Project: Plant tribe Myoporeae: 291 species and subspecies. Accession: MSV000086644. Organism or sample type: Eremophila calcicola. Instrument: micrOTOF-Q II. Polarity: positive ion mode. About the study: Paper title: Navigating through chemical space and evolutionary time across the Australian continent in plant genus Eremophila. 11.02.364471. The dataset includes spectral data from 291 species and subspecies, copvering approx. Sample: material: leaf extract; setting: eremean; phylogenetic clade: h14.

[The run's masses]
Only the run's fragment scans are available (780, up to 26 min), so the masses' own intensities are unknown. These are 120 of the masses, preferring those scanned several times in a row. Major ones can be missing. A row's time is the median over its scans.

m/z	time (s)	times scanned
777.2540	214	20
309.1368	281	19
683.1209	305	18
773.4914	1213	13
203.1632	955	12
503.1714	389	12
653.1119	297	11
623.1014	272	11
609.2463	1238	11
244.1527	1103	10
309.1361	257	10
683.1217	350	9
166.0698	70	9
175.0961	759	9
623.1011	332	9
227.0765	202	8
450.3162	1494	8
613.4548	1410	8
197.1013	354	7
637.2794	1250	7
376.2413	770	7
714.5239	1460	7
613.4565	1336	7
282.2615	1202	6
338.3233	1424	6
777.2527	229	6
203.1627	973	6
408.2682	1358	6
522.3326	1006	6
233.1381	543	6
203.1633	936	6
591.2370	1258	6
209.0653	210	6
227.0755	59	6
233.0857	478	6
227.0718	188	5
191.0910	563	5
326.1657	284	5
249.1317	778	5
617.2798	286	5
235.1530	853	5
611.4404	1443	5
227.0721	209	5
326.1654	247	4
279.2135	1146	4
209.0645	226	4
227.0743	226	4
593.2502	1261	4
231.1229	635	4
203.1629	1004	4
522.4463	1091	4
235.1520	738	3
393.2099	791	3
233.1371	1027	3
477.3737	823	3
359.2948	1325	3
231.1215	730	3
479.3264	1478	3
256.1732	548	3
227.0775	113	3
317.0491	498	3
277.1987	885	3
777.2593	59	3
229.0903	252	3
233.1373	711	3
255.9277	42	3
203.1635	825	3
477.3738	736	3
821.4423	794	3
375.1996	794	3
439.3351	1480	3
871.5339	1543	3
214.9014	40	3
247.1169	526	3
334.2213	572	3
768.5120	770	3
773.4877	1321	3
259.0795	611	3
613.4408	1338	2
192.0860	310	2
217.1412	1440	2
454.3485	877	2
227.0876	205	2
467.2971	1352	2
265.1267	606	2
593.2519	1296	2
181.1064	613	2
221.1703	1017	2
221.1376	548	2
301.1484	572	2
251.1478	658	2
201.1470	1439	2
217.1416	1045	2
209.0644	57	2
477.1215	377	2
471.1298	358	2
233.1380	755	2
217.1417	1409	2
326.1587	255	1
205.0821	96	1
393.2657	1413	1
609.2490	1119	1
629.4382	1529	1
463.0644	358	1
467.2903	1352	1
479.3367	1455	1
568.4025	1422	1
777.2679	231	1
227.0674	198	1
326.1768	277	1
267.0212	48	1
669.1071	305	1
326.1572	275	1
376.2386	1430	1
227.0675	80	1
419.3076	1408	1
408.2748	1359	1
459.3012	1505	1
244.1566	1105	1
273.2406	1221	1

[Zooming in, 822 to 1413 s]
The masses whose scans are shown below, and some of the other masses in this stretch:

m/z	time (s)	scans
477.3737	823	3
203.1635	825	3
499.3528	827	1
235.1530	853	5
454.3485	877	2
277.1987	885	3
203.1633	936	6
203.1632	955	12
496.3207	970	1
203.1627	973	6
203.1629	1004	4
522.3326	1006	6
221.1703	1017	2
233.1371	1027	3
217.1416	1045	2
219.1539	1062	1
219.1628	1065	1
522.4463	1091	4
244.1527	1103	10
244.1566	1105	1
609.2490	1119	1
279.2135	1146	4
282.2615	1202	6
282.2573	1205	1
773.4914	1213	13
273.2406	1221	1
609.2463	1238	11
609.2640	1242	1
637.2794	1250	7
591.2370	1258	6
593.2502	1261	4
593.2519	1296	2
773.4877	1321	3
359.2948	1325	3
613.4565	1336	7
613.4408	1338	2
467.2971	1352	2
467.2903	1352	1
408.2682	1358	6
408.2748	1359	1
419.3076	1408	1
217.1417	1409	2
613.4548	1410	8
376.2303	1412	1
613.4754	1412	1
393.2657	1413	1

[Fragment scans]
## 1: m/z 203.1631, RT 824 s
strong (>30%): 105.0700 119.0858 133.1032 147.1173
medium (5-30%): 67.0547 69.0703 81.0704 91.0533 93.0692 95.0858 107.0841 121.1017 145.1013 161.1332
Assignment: Composition C11H23O3+; not identified further.
Fragment ions:
m/z 67.0547 C5H7+
m/z 69.0703 C5H9+
m/z 81.0704 C6H9+
m/z 91.0533 C7H7+
m/z 93.0692 C7H9+
m/z 95.0858 C7H11+
m/z 105.0700 C8H9+
m/z 107.0841 C8H11+
m/z 119.0858 C9H11+
m/z 121.1017 C9H13+

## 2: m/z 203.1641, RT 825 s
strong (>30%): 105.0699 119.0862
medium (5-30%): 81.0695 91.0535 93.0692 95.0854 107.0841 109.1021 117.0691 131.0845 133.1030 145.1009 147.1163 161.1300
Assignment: Composition C11H23O3+; not identified further.
Fragment ions:
m/z 81.0695 C6H9+
m/z 91.0535 C7H7+
m/z 93.0692 C7H9+
m/z 95.0854 C7H11+
m/z 105.0699 C8H9+
m/z 107.0841 C8H11+
m/z 109.1021 C8H13+
m/z 119.0862 C9H11+

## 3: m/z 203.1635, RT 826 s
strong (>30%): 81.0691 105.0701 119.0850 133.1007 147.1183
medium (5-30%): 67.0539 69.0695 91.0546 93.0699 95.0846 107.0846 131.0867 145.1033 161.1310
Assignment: Composition C11H23O3+; not identified further.
Fragment ions:
m/z 67.0539 C5H7+
m/z 69.0695 C5H9+
m/z 81.0691 C6H9+
m/z 91.0546 C7H7+
m/z 93.0699 C7H9+
m/z 95.0846 C7H11+
m/z 105.0701 C8H9+
m/z 107.0846 C8H11+
m/z 119.0850 C9H11+
m/z 133.1007 C10H13+

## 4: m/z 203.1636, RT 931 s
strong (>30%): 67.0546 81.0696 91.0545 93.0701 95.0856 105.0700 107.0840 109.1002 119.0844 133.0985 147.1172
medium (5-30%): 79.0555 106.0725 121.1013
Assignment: Composition C11H23O3+; not identified further.
Fragment ions:
m/z 67.0546 C5H7+
m/z 79.0555 C6H7+
m/z 81.0696 C6H9+
m/z 91.0545 C7H7+
m/z 93.0701 C7H9+
m/z 95.0856 C7H11+
m/z 105.0700 C8H9+
m/z 107.0840 C8H11+
m/z 109.1002 C8H13+
m/z 119.0844 C9H11+
m/z 121.1013 C9H13+

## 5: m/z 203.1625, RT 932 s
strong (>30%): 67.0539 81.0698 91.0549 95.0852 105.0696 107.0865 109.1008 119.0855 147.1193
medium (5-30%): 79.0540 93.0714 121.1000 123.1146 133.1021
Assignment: Composition C11H23O3+; not identified further.
Fragment ions:
m/z 67.0539 C5H7+
m/z 79.0540 C6H7+
m/z 81.0698 C6H9+
m/z 91.0549 C7H7+
m/z 93.0714 C7H9+
m/z 95.0852 C7H11+
m/z 105.0696 C8H9+
m/z 107.0865 C8H11+
m/z 109.1008 C8H13+
m/z 119.0855 C9H11+
m/z 121.1000 C9H13+
m/z 133.1021 C10H13+

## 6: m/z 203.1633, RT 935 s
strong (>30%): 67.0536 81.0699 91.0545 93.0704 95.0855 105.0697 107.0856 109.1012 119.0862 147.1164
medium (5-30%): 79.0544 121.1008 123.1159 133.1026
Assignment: Composition C11H23O3+; not identified further.
Fragment ions:
m/z 67.0536 C5H7+
m/z 79.0544 C6H7+
m/z 81.0699 C6H9+
m/z 91.0545 C7H7+
m/z 93.0704 C7H9+
m/z 95.0855 C7H11+
m/z 105.0697 C8H9+
m/z 107.0856 C8H11+
m/z 109.1012 C8H13+
m/z 119.0862 C9H11+
m/z 121.1008 C9H13+
m/z 123.1159 C9H15+
m/z 133.1026 C10H13+

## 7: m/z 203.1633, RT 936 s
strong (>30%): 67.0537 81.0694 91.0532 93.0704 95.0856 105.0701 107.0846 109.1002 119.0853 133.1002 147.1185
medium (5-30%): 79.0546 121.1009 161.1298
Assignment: Composition C11H23O3+; not identified further.
Fragment ions:
m/z 67.0537 C5H7+
m/z 79.0546 C6H7+
m/z 81.0694 C6H9+
m/z 91.0532 C7H7+
m/z 93.0704 C7H9+
m/z 95.0856 C7H11+
m/z 105.0701 C8H9+
m/z 107.0846 C8H11+
m/z 109.1002 C8H13+
m/z 119.0853 C9H11+
m/z 121.1009 C9H13+
m/z 133.1002 C10H13+

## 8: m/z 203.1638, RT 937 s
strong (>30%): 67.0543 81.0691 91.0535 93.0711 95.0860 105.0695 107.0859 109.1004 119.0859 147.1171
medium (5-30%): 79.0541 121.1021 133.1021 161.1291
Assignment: Composition C11H23O3+; not identified further.
Fragment ions:
m/z 67.0543 C5H7+
m/z 79.0541 C6H7+
m/z 81.0691 C6H9+
m/z 91.0535 C7H7+
m/z 93.0711 C7H9+
m/z 95.0860 C7H11+
m/z 105.0695 C8H9+
m/z 107.0859 C8H11+
m/z 109.1004 C8H13+
m/z 119.0859 C9H11+
m/z 121.1021 C9H13+
m/z 133.1021 C10H13+

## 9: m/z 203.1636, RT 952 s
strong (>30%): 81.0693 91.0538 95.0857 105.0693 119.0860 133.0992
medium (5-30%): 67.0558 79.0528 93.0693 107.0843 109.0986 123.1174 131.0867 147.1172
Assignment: Composition C11H23O3+; not identified further.
Fragment ions:
m/z 67.0558 C5H7+
m/z 79.0528 C6H7+
m/z 81.0693 C6H9+
m/z 91.0538 C7H7+
m/z 93.0693 C7H9+
m/z 95.0857 C7H11+
m/z 105.0693 C8H9+
m/z 107.0843 C8H11+
m/z 119.0860 C9H11+
m/z 123.1174 C9H15+
m/z 133.0992 C10H13+

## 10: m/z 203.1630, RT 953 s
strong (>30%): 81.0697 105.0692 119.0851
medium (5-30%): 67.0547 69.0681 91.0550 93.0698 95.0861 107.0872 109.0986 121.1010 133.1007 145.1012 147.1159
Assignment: Composition C11H23O3+; not identified further.
Fragment ions:
m/z 67.0547 C5H7+
m/z 69.0681 C5H9+
m/z 81.0697 C6H9+
m/z 91.0550 C7H7+
m/z 93.0698 C7H9+
m/z 95.0861 C7H11+
m/z 105.0692 C8H9+
m/z 107.0872 C8H11+
m/z 119.0851 C9H11+
m/z 121.1010 C9H13+
m/z 133.1007 C10H13+

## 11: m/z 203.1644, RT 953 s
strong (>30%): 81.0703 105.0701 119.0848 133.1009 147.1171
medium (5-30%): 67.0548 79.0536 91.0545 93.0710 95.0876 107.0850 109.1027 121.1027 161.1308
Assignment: Composition C11H23O3+; not identified further. A better scan would help confirm this.
Fragment ions:
m/z 67.0548 C5H7+
m/z 79.0536 C6H7+
m/z 81.0703 C6H9+
m/z 91.0545 C7H7+
m/z 93.0710 C7H9+
m/z 105.0701 C8H9+
m/z 107.0850 C8H11+
m/z 109.1027 C8H13+
m/z 119.0848 C9H11+
m/z 121.1027 C9H13+
m/z 133.1009 C10H13+

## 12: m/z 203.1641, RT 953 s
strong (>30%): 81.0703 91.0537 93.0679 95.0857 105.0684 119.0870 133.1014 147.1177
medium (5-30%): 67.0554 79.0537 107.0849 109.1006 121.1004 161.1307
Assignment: Composition C11H23O3+; not identified further.
Fragment ions:
m/z 67.0554 C5H7+
m/z 79.0537 C6H7+
m/z 81.0703 C6H9+
m/z 91.0537 C7H7+
m/z 93.0679 C7H9+
m/z 95.0857 C7H11+
m/z 105.0684 C8H9+
m/z 107.0849 C8H11+
m/z 109.1006 C8H13+
m/z 119.0870 C9H11+
m/z 121.1004 C9H13+
m/z 133.1014 C10H13+

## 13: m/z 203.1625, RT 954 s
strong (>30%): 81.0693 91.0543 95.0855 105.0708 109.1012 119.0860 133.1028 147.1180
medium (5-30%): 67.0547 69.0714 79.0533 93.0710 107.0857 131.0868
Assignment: Composition C11H23O3+; not identified further.
Fragment ions:
m/z 67.0547 C5H7+
m/z 69.0714 C5H9+
m/z 79.0533 C6H7+
m/z 81.0693 C6H9+
m/z 91.0543 C7H7+
m/z 93.0710 C7H9+
m/z 95.0855 C7H11+
m/z 105.0708 C8H9+
m/z 107.0857 C8H11+
m/z 109.1012 C8H13+
m/z 119.0860 C9H11+
m/z 133.1028 C10H13+

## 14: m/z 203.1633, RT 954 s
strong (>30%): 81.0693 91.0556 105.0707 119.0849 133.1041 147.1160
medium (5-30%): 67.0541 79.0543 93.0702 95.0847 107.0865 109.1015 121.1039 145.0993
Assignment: Composition C11H23O3+; not identified further.
Fragment ions:
m/z 67.0541 C5H7+
m/z 79.0543 C6H7+
m/z 81.0693 C6H9+
m/z 91.0556 C7H7+
m/z 93.0702 C7H9+
m/z 95.0847 C7H11+
m/z 105.0707 C8H9+
m/z 107.0865 C8H11+
m/z 109.1015 C8H13+
m/z 119.0849 C9H11+

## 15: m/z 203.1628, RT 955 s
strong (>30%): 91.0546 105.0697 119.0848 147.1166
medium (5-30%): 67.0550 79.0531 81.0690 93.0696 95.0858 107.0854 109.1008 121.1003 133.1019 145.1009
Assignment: Composition C11H23O3+; not identified further.
Fragment ions:
m/z 67.0550 C5H7+
m/z 79.0531 C6H7+
m/z 81.0690 C6H9+
m/z 91.0546 C7H7+
m/z 93.0696 C7H9+
m/z 95.0858 C7H11+
m/z 105.0697 C8H9+
m/z 107.0854 C8H11+
m/z 109.1008 C8H13+
m/z 119.0848 C9H11+
m/z 121.1003 C9H13+
m/z 133.1019 C10H13+

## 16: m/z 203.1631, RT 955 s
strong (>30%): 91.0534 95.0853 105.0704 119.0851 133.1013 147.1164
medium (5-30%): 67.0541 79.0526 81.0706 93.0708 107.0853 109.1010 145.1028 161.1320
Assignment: Composition C11H23O3+; not identified further.
Fragment ions:
m/z 67.0541 C5H7+
m/z 79.0526 C6H7+
m/z 81.0706 C6H9+
m/z 91.0534 C7H7+
m/z 93.0708 C7H9+
m/z 95.0853 C7H11+
m/z 105.0704 C8H9+
m/z 107.0853 C8H11+
m/z 109.1010 C8H13+
m/z 119.0851 C9H11+
m/z 133.1013 C10H13+

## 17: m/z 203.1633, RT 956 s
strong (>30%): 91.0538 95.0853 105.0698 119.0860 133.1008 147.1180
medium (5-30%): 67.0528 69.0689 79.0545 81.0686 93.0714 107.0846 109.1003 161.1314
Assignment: Composition C11H23O3+; not identified further.
Fragment ions:
m/z 67.0528 C5H7+
m/z 69.0689 C5H9+
m/z 79.0545 C6H7+
m/z 81.0686 C6H9+
m/z 91.0538 C7H7+
m/z 93.0714 C7H9+
m/z 95.0853 C7H11+
m/z 105.0698 C8H9+
m/z 107.0846 C8H11+
m/z 109.1003 C8H13+
m/z 119.0860 C9H11+
m/z 133.1008 C10H13+

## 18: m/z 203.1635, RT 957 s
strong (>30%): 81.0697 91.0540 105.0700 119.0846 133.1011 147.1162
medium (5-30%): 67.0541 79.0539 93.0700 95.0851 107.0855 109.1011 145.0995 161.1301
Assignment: Composition C11H23O3+; not identified further.
Fragment ions:
m/z 67.0541 C5H7+
m/z 79.0539 C6H7+
m/z 81.0697 C6H9+
m/z 91.0540 C7H7+
m/z 93.0700 C7H9+
m/z 95.0851 C7H11+
m/z 105.0700 C8H9+
m/z 107.0855 C8H11+
m/z 109.1011 C8H13+
m/z 119.0846 C9H11+
m/z 133.1011 C10H13+

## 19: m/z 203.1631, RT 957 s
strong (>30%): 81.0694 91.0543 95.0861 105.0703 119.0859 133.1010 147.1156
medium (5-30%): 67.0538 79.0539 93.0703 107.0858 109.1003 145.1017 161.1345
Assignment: Composition C11H23O3+; not identified further.
Fragment ions:
m/z 67.0538 C5H7+
m/z 79.0539 C6H7+
m/z 81.0694 C6H9+
m/z 91.0543 C7H7+
m/z 93.0703 C7H9+
m/z 95.0861 C7H11+
m/z 105.0703 C8H9+
m/z 107.0858 C8H11+
m/z 109.1003 C8H13+
m/z 119.0859 C9H11+
m/z 133.1010 C10H13+

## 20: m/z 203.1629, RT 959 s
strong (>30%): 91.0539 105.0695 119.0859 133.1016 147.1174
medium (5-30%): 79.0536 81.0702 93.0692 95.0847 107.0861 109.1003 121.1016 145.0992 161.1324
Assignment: Composition C11H23O3+; not identified further.
Fragment ions:
m/z 79.0536 C6H7+
m/z 81.0702 C6H9+
m/z 91.0539 C7H7+
m/z 93.0692 C7H9+
m/z 95.0847 C7H11+
m/z 105.0695 C8H9+
m/z 107.0861 C8H11+
m/z 109.1003 C8H13+
m/z 119.0859 C9H11+
m/z 121.1016 C9H13+
m/z 133.1016 C10H13+

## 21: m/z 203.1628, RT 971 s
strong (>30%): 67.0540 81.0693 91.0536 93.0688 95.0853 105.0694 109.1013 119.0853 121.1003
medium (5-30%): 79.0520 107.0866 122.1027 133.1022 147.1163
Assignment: Composition C11H23O3+; not identified further.
Fragment ions:
m/z 67.0540 C5H7+
m/z 81.0693 C6H9+
m/z 91.0536 C7H7+
m/z 93.0688 C7H9+
m/z 95.0853 C7H11+
m/z 105.0694 C8H9+
m/z 107.0866 C8H11+
m/z 109.1013 C8H13+
m/z 119.0853 C9H11+
m/z 121.1003 C9H13+
m/z 133.1022 C10H13+

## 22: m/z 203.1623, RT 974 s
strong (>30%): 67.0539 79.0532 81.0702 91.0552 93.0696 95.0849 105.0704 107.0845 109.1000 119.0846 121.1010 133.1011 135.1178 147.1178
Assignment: Composition C11H23O3+; not identified further. A better scan would help confirm this.
Fragment ions:
m/z 67.0539 C5H7+
m/z 79.0532 C6H7+
m/z 81.0702 C6H9+
m/z 91.0552 C7H7+
m/z 93.0696 C7H9+
m/z 95.0849 C7H11+
m/z 105.0704 C8H9+
m/z 107.0845 C8H11+
m/z 109.1000 C8H13+
m/z 119.0846 C9H11+
m/z 121.1010 C9H13+
m/z 133.1011 C10H13+
m/z 135.1178 C10H15+

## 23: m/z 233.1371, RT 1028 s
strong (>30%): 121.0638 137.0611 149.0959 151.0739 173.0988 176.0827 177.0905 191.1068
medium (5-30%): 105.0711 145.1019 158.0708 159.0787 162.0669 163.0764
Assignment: Tentative composition C11H21O5+. The call may need more than this one scan.

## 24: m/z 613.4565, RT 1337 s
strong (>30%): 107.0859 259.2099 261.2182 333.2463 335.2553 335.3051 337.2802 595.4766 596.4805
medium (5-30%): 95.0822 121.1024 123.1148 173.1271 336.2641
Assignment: Tentative composition C37H61N2O5+.
Fragment ions:
m/z 107.0859 C8H11+
m/z 121.1024 C9H13+
m/z 123.1148 C9H15+
m/z 173.1271 C8H17N2O2+
m/z 335.3051 C21H39N2O+

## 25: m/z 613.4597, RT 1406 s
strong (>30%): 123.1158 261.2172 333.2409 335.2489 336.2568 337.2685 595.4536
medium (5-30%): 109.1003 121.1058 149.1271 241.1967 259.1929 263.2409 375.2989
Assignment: Tentative composition C37H61N2O5+. A better scan would help confirm this.
Fragment ions:
m/z 109.1003 C8H13+
m/z 123.1158 C9H15+
m/z 149.1271 C6H17N2O2+
m/z 241.1967 C18H25+
m/z 261.2172 C13H29N2O3+
m/z 335.2489 C23H31N2+
m/z 337.2685 C16H37N2O5+
m/z 375.2989 C23H39N2O2+

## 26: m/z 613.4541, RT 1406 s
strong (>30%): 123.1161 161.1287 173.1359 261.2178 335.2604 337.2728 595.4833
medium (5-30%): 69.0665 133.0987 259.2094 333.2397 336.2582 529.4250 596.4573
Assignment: Tentative composition C37H61N2O5+. A better scan would help confirm this.
Fragment ions:
m/z 123.1161 C9H15+
m/z 133.0987 C5H13N2O2+
m/z 161.1287 C7H17N2O2+
m/z 261.2178 C13H29N2O3+
m/z 529.4250 C34H57O4+ (C3H4N2O lost)

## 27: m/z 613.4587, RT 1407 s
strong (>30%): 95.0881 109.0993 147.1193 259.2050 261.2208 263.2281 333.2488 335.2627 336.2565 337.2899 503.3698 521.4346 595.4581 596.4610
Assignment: Tentative composition C37H61N2O5+.
Fragment ions:
m/z 109.0993 C8H13+
m/z 259.2050 C18H27O+
m/z 261.2208 C18H29O+
m/z 337.2899 C25H37+
m/z 503.3698 C31H51O5+

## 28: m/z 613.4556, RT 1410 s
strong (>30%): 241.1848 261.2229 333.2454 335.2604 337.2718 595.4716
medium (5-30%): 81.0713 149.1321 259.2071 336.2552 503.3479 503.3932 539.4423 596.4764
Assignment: Tentative composition C37H61N2O5+. A better scan would help confirm this.
Fragment ions:
m/z 81.0713 C6H9+
m/z 149.1321 C11H17+
m/z 259.2071 C18H27O+
m/z 261.2229 C18H29O+
m/z 336.2552 C20H34NO3+

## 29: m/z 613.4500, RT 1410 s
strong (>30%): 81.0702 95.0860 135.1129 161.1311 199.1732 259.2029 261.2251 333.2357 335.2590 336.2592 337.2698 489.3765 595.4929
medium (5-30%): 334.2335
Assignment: Tentative composition C37H61N2O5+. A better scan would help confirm this.
Fragment ions:
m/z 81.0702 C6H9+
m/z 95.0860 C7H11+
m/z 135.1129 C5H15N2O2+
m/z 161.1311 C12H17+
m/z 334.2335 C20H32NO3+
m/z 335.2590 C21H35O3+
m/z 489.3765 C34H49O2+

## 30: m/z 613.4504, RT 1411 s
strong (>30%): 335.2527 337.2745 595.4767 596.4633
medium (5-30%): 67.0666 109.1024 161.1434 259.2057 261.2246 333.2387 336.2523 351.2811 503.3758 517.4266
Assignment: Tentative composition C37H61N2O5+. A better scan would help confirm this.
Fragment ions:
m/z 109.1024 C8H13+
m/z 259.2057 C18H27O+
m/z 335.2527 C16H35N2O5+
m/z 336.2523 C20H34NO3+
m/z 337.2745 C21H37O3+
m/z 503.3758 C31H51O5+
m/z 517.4266 C33H57O4+ (C4H4N2O lost)

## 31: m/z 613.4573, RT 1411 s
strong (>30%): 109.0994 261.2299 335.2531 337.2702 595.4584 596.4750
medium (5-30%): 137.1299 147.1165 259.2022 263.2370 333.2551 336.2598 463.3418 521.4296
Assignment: Tentative composition C37H61N2O5+. A better scan would help confirm this.
Fragment ions:
m/z 109.0994 C8H13+
m/z 147.1165 C11H15+
m/z 259.2022 C13H27N2O3+
m/z 263.2370 C18H31O+
m/z 335.2531 C16H35N2O5+
m/z 463.3418 C28H47O5+

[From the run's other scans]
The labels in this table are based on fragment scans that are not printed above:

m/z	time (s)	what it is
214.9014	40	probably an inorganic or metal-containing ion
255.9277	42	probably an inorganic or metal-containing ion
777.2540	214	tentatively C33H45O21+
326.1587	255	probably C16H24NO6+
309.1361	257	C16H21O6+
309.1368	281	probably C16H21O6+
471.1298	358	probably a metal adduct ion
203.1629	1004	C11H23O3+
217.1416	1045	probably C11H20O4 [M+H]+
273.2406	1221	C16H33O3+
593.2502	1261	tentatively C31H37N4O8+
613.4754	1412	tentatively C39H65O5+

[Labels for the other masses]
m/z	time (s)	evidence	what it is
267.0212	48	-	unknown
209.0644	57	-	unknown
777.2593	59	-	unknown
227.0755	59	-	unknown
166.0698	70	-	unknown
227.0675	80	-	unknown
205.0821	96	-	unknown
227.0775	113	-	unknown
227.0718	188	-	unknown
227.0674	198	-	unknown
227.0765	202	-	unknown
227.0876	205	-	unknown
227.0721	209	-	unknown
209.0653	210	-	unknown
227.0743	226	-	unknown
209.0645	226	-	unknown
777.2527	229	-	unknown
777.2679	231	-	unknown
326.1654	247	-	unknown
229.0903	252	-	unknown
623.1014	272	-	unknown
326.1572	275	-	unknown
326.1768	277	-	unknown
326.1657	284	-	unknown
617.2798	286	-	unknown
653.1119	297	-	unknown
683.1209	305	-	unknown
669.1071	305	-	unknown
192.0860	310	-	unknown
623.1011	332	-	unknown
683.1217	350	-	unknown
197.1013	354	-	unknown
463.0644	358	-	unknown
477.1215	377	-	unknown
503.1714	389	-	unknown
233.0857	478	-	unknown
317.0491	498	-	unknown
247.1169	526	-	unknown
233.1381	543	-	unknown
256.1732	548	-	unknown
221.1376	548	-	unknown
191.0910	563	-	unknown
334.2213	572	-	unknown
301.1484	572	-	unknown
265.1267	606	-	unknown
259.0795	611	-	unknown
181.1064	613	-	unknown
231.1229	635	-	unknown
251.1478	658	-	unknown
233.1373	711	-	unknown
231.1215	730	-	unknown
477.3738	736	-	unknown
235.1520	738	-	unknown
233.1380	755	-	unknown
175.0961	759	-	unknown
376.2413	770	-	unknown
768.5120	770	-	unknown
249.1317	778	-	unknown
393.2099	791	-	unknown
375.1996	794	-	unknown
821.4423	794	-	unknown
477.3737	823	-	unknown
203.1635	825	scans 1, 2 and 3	C11H23O3+
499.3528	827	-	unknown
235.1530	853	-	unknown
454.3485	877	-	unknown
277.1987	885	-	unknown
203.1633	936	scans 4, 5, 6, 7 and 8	C11H23O3+
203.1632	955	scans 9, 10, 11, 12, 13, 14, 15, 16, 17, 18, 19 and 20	C11H23O3+
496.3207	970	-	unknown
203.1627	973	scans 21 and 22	C11H23O3+
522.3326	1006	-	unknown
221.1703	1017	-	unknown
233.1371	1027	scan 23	tentatively C11H21O5+
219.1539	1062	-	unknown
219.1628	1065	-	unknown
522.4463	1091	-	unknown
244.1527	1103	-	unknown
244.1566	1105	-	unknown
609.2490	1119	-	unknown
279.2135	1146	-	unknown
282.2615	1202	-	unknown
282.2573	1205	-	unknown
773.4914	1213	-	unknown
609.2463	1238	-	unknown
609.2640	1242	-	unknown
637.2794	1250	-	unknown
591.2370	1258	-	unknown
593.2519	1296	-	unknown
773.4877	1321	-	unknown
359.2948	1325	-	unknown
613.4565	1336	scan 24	tentatively C37H61N2O5+
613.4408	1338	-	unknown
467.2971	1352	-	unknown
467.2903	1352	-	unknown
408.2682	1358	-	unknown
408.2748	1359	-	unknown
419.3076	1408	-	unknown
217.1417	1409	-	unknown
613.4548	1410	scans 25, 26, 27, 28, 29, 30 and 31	tentatively C37H61N2O5+
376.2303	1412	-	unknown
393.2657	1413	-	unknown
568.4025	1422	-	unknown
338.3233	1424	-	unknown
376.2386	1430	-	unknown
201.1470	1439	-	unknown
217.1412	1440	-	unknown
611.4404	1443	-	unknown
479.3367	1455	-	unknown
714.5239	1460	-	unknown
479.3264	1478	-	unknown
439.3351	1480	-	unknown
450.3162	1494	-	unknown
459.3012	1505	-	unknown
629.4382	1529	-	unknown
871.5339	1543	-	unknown